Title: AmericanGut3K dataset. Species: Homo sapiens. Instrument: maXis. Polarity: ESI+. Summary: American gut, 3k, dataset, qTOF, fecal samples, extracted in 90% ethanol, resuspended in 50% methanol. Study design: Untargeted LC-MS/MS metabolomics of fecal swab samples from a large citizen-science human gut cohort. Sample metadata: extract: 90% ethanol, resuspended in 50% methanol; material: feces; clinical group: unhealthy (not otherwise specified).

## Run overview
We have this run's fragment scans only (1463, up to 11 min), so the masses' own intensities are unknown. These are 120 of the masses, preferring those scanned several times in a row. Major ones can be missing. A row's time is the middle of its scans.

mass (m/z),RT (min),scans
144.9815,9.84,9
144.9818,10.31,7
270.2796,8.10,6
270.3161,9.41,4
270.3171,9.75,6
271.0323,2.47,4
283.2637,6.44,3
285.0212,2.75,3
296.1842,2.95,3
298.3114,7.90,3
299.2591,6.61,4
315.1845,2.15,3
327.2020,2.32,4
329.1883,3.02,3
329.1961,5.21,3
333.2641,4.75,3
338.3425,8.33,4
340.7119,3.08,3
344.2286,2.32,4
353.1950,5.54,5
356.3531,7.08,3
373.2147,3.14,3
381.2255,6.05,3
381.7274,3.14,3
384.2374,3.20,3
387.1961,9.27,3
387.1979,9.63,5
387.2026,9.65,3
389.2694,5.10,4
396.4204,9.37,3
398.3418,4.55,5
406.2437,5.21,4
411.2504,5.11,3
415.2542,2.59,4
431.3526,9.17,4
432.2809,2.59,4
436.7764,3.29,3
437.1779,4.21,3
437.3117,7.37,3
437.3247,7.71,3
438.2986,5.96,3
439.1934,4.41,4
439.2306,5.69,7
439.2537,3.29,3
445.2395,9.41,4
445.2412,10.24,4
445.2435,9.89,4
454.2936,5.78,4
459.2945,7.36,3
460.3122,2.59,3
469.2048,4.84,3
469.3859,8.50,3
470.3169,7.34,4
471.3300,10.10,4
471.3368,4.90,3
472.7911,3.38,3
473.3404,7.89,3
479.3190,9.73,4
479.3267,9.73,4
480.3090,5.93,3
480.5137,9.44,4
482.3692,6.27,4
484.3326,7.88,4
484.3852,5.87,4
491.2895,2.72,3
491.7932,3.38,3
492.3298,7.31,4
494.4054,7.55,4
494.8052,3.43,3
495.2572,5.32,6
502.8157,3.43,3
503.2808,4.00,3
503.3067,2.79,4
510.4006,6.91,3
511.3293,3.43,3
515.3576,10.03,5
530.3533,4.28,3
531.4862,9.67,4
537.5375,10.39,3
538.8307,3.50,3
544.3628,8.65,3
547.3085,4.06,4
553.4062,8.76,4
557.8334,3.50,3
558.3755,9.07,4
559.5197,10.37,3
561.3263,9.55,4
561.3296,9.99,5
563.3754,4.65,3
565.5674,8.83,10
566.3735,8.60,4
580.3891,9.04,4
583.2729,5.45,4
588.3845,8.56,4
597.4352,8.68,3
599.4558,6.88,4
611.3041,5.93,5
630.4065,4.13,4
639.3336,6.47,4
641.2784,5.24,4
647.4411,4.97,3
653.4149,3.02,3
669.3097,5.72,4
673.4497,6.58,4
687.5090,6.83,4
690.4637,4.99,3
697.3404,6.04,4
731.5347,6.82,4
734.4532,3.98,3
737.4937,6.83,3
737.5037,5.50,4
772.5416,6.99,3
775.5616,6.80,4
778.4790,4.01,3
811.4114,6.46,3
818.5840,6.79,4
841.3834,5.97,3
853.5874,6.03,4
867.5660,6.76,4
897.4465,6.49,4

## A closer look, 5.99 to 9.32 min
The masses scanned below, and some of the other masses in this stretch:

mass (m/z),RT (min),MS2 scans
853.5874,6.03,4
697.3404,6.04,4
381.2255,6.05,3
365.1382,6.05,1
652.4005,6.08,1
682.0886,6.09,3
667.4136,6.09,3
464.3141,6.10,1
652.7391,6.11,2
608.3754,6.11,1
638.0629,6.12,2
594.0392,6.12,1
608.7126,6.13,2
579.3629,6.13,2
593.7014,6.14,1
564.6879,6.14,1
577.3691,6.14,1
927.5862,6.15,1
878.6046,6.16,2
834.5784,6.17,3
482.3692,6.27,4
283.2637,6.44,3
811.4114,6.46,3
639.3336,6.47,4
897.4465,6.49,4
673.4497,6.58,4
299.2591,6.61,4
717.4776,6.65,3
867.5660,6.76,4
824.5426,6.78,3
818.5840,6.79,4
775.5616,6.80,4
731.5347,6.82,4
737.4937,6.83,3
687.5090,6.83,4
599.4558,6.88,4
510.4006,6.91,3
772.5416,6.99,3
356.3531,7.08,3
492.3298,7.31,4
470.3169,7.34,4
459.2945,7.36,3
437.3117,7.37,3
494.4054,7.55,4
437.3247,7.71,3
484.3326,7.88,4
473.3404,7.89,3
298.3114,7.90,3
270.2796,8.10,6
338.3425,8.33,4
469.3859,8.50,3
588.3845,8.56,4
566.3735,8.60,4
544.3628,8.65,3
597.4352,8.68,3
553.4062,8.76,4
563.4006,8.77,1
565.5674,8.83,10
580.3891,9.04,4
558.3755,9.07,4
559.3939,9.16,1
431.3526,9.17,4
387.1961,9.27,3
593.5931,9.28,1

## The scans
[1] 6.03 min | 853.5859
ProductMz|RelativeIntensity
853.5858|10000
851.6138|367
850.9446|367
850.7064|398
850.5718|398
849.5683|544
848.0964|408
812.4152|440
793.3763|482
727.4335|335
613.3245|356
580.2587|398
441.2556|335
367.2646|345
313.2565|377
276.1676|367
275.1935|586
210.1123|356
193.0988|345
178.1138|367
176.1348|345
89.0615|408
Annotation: Best ion formula, uncertain: C42H86NaO15+. This ion alone may not settle the call.

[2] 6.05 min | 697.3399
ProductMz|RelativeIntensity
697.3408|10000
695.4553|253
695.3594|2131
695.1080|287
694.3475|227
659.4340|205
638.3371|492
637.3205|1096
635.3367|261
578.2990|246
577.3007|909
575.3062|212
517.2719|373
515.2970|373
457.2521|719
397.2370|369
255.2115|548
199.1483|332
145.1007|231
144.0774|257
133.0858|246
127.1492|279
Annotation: Best ion formula, uncertain: C33H54NaO14+. A better scan would help confirm this.
Annotated peaks: m/z 145.1007 C11H13+ | m/z 199.1483 C15H19+ | m/z 255.2115 C19H27+ | m/z 457.2521 C25H38NaO6+ | m/z 635.3367 C32H52NaO11+ loss of CH2O3 | m/z 697.3408 precursor

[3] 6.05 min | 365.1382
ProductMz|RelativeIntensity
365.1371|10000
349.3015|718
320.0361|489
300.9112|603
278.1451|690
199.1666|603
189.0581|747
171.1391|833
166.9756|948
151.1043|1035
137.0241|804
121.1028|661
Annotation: Best ion formula, uncertain: C20H22NaO5+. This ion alone may not settle the call.

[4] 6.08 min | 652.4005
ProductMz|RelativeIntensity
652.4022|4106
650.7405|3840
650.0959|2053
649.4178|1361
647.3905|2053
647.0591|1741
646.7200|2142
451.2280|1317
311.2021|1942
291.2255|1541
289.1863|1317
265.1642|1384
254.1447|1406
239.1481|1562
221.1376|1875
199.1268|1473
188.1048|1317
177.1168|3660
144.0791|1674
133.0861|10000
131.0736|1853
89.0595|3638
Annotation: Fragments with one fitting formula: 89.0595 C4H9O2+. Possible markers: 89.0595 (polyethylene glycol unit).

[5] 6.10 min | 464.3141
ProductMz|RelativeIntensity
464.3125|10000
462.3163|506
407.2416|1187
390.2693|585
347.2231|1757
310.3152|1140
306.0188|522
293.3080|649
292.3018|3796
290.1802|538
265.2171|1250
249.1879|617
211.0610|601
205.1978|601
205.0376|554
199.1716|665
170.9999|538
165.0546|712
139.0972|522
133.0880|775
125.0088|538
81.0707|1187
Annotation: The ion is C23H47NO6P+. A better scan would help confirm this.

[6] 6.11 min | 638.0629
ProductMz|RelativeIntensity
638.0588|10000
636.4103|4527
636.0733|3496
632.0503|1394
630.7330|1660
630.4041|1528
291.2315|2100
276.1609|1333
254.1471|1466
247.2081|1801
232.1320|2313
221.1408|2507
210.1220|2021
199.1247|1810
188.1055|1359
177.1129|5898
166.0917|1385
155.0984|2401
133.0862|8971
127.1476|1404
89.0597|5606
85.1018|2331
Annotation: Fragments with one fitting formula: 127.1476 C9H19+, 89.0597 C4H9O2+, 85.1018 C6H13+. Possible markers: 89.0597 (polyethylene glycol unit).

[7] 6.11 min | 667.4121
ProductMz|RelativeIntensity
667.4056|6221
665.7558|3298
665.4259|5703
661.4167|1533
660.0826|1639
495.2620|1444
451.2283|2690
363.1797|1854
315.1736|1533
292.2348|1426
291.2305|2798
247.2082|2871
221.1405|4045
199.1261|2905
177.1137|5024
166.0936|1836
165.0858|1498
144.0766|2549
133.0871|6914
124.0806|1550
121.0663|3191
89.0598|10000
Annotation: Fragments with one fitting formula: 89.0598 C4H9O2+. Possible markers: 89.0598 (polyethylene glycol unit).

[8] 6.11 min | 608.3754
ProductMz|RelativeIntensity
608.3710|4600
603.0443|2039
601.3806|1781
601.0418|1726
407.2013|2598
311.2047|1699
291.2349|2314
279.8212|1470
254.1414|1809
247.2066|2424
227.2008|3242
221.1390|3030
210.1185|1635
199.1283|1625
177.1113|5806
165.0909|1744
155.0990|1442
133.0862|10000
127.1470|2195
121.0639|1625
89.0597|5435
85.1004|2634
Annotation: Fragments with one fitting formula: 127.1470 C9H19+, 89.0597 C4H9O2+, 85.1004 C6H13+. Possible markers: 89.0597 (polyethylene glycol unit).

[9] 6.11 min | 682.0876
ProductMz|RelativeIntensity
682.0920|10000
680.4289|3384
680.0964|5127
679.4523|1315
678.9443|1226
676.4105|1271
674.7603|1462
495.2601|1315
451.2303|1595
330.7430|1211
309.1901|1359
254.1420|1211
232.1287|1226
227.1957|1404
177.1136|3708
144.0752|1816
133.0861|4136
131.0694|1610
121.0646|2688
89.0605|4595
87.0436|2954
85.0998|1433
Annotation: Fragments with one fitting formula: 89.0605 C4H9O2+, 87.0436 C4H7O2+. Possible markers: 89.0605 (polyethylene glycol unit).

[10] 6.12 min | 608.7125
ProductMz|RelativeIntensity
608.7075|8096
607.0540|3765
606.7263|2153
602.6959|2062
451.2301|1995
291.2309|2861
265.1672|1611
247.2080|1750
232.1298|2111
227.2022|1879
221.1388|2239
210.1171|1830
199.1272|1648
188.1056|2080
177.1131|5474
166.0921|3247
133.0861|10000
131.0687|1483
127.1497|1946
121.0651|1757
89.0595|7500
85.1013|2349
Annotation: Fragments with one fitting formula: 121.0651 C8H9O+, 89.0595 C4H9O2+, 85.1013 C6H13+. Possible markers: 89.0595 (polyethylene glycol unit).

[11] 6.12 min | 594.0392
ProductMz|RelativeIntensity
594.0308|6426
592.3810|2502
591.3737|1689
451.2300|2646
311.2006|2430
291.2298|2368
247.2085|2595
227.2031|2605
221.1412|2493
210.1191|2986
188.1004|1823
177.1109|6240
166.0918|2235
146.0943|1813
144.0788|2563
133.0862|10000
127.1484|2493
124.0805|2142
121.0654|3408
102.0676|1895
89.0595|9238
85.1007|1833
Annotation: Fragments with one fitting formula: 127.1484 C9H19+, 121.0654 C8H9O+, 89.0595 C4H9O2+, 85.1007 C6H13+. Possible markers: 89.0595 (polyethylene glycol unit).

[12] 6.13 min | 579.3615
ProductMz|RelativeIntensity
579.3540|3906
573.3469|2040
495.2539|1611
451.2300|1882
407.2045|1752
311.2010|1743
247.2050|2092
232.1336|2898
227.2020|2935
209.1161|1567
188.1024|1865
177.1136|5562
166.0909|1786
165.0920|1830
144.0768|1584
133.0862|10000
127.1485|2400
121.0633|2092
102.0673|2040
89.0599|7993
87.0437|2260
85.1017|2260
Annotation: Fragments with one fitting formula: 127.1485 C9H19+, 89.0599 C4H9O2+, 87.0437 C4H7O2+, 85.1017 C6H13+. Possible markers: 89.0599 (polyethylene glycol unit).

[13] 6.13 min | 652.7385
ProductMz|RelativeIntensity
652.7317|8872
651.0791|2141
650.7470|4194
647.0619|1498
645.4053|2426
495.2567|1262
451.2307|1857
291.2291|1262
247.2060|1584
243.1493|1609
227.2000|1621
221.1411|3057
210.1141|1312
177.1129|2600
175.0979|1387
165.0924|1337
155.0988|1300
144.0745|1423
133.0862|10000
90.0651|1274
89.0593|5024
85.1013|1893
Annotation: Fragments with one fitting formula: 89.0593 C4H9O2+, 85.1013 C6H13+. Possible markers: 89.0593 (polyethylene glycol unit).

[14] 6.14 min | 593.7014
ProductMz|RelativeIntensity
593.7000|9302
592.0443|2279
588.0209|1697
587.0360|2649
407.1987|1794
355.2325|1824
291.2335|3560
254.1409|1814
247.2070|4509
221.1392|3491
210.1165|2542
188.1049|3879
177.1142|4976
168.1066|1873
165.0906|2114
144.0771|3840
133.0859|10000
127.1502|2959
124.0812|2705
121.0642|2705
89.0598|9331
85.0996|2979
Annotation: Fragments with one fitting formula: 89.0598 C4H9O2+. Possible markers: 89.0598 (polyethylene glycol unit).

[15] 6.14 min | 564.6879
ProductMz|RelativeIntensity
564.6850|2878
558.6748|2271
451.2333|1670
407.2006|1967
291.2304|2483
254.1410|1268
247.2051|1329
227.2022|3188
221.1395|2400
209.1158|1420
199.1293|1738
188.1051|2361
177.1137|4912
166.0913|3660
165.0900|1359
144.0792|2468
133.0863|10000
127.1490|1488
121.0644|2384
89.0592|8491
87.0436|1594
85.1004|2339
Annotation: Fragments with one fitting formula: 89.0592 C4H9O2+, 87.0436 C4H7O2+, 85.1004 C6H13+. Possible markers: 89.0592 (polyethylene glycol unit).

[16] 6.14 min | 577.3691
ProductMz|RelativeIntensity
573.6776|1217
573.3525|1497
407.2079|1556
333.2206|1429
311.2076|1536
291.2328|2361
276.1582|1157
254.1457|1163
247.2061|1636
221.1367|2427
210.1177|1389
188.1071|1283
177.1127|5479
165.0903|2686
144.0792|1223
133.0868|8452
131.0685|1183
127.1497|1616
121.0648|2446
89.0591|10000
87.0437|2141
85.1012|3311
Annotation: Fragments with one fitting formula: 89.0591 C4H9O2+, 87.0437 C4H7O2+, 85.1012 C6H13+. Possible markers: 89.0591 (polyethylene glycol unit).

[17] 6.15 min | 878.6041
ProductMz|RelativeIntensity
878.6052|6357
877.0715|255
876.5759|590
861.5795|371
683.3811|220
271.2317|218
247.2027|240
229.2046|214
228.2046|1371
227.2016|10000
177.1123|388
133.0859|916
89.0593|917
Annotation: Best ion formula, uncertain: C42H88NO17+. The call may need more than this one scan.

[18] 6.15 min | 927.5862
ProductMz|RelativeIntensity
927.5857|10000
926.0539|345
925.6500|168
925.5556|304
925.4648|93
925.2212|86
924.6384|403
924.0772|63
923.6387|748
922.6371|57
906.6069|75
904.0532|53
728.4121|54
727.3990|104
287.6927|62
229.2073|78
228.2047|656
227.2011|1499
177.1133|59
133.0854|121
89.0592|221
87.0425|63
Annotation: Best ion formula, uncertain: C44H88NaO18+. A better scan would help confirm this.

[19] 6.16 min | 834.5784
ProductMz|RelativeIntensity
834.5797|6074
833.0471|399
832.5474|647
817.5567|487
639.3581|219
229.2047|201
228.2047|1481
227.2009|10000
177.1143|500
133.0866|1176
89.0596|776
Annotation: [M+NH4]+ of C40H80O16; probably CCCCCCCCCCCC(=O)OCCOCCOCCOCCOCCOCCOCCOCCOCCOCCOCCOCCOCCOCCO or a near isomer. Class: Fatty Acyls.
Annotated peaks: m/z 89.0596 C4H9O2+ | m/z 227.2009 C14H27O2+ | m/z 834.5797 precursor

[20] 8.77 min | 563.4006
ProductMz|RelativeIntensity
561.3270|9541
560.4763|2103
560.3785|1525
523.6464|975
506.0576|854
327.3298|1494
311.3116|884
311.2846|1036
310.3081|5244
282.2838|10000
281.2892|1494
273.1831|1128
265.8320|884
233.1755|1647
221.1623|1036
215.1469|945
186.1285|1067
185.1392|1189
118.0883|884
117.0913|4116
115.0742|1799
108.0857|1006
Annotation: Fragments with one fitting formula: 117.0913 C6H13O2+.

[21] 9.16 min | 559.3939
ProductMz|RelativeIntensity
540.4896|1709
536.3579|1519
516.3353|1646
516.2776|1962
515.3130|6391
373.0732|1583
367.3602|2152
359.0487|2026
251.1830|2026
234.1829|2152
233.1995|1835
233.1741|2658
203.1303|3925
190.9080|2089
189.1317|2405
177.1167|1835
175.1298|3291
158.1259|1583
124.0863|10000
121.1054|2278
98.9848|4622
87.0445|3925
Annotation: Fragments with one fitting formula: 124.0863 C6H10N3+, 87.0445 C4H7O2+.

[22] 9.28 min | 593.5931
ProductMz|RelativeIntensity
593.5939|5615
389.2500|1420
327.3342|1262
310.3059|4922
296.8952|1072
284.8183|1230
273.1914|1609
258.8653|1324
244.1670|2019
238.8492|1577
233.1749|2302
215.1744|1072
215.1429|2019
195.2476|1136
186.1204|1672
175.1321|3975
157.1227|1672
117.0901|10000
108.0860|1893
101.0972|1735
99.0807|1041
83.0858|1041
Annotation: Fragments with one fitting formula: 157.1227 C9H17O2+, 99.0807 C6H11O+, 83.0858 C6H11+.

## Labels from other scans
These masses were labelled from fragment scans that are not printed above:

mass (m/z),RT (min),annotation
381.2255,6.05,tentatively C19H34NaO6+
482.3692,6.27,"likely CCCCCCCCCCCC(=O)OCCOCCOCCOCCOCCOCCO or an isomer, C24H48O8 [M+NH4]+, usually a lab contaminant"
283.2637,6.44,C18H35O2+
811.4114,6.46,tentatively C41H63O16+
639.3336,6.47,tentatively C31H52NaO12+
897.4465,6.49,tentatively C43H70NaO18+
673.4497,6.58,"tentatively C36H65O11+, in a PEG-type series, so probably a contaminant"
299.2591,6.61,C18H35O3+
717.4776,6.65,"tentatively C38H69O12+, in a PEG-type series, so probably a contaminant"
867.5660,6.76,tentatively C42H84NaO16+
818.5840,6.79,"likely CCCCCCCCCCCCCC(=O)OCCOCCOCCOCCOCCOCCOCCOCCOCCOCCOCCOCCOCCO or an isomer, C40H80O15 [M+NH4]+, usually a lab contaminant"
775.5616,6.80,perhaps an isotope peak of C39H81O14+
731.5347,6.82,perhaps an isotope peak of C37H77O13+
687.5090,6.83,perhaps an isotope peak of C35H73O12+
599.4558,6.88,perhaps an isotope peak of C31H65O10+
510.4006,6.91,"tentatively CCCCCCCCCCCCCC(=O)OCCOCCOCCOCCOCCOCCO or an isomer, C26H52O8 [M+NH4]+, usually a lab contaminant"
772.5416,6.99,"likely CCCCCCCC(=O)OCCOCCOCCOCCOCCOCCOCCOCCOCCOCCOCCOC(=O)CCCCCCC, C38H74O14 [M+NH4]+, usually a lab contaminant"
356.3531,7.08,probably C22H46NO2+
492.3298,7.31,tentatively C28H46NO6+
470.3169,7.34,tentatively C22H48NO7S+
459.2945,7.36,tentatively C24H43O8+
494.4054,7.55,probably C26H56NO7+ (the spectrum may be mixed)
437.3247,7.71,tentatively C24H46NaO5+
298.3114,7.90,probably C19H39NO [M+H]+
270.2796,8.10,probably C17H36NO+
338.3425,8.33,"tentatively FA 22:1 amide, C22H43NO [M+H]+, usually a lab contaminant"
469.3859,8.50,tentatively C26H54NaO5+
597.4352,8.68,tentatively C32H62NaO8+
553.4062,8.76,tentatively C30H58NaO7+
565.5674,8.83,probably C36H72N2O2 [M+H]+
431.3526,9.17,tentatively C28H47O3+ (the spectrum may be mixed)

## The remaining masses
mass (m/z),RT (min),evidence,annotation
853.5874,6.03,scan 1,tentatively C42H86NaO15+
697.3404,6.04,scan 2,tentatively C33H54NaO14+
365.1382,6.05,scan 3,tentatively C20H22NaO5+
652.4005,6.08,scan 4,unknown
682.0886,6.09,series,"probably an ethoxylated polymer, in a series with steps of C2H4O"
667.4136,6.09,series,"probably an ethoxylated polymer, in a series with steps of C2H4O"
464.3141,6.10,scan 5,probably C23H47NO6P+
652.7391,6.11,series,"probably an ethoxylated polymer, in a series with steps of C2H4O"
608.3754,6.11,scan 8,unknown
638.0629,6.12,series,"probably an ethoxylated polymer, in a series with steps of C2H4O"
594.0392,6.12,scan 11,unknown
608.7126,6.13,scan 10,unknown
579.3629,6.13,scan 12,unknown
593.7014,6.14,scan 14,unknown
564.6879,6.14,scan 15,unknown
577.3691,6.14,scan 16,unknown
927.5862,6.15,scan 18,tentatively C44H88NaO18+
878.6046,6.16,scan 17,tentatively C42H88NO17+
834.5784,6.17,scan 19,"likely CCCCCCCCCCCC(=O)OCCOCCOCCOCCOCCOCCOCCOCCOCCOCCOCCOCCOCCOCCO or an isomer, C40H80O16 [M+NH4]+, usually a lab contaminant"
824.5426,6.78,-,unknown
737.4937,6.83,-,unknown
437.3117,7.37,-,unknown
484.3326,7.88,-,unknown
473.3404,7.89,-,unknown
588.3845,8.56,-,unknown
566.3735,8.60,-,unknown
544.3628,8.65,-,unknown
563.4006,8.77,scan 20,unknown
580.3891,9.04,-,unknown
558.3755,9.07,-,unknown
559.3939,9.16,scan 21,unknown
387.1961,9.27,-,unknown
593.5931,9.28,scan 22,unknown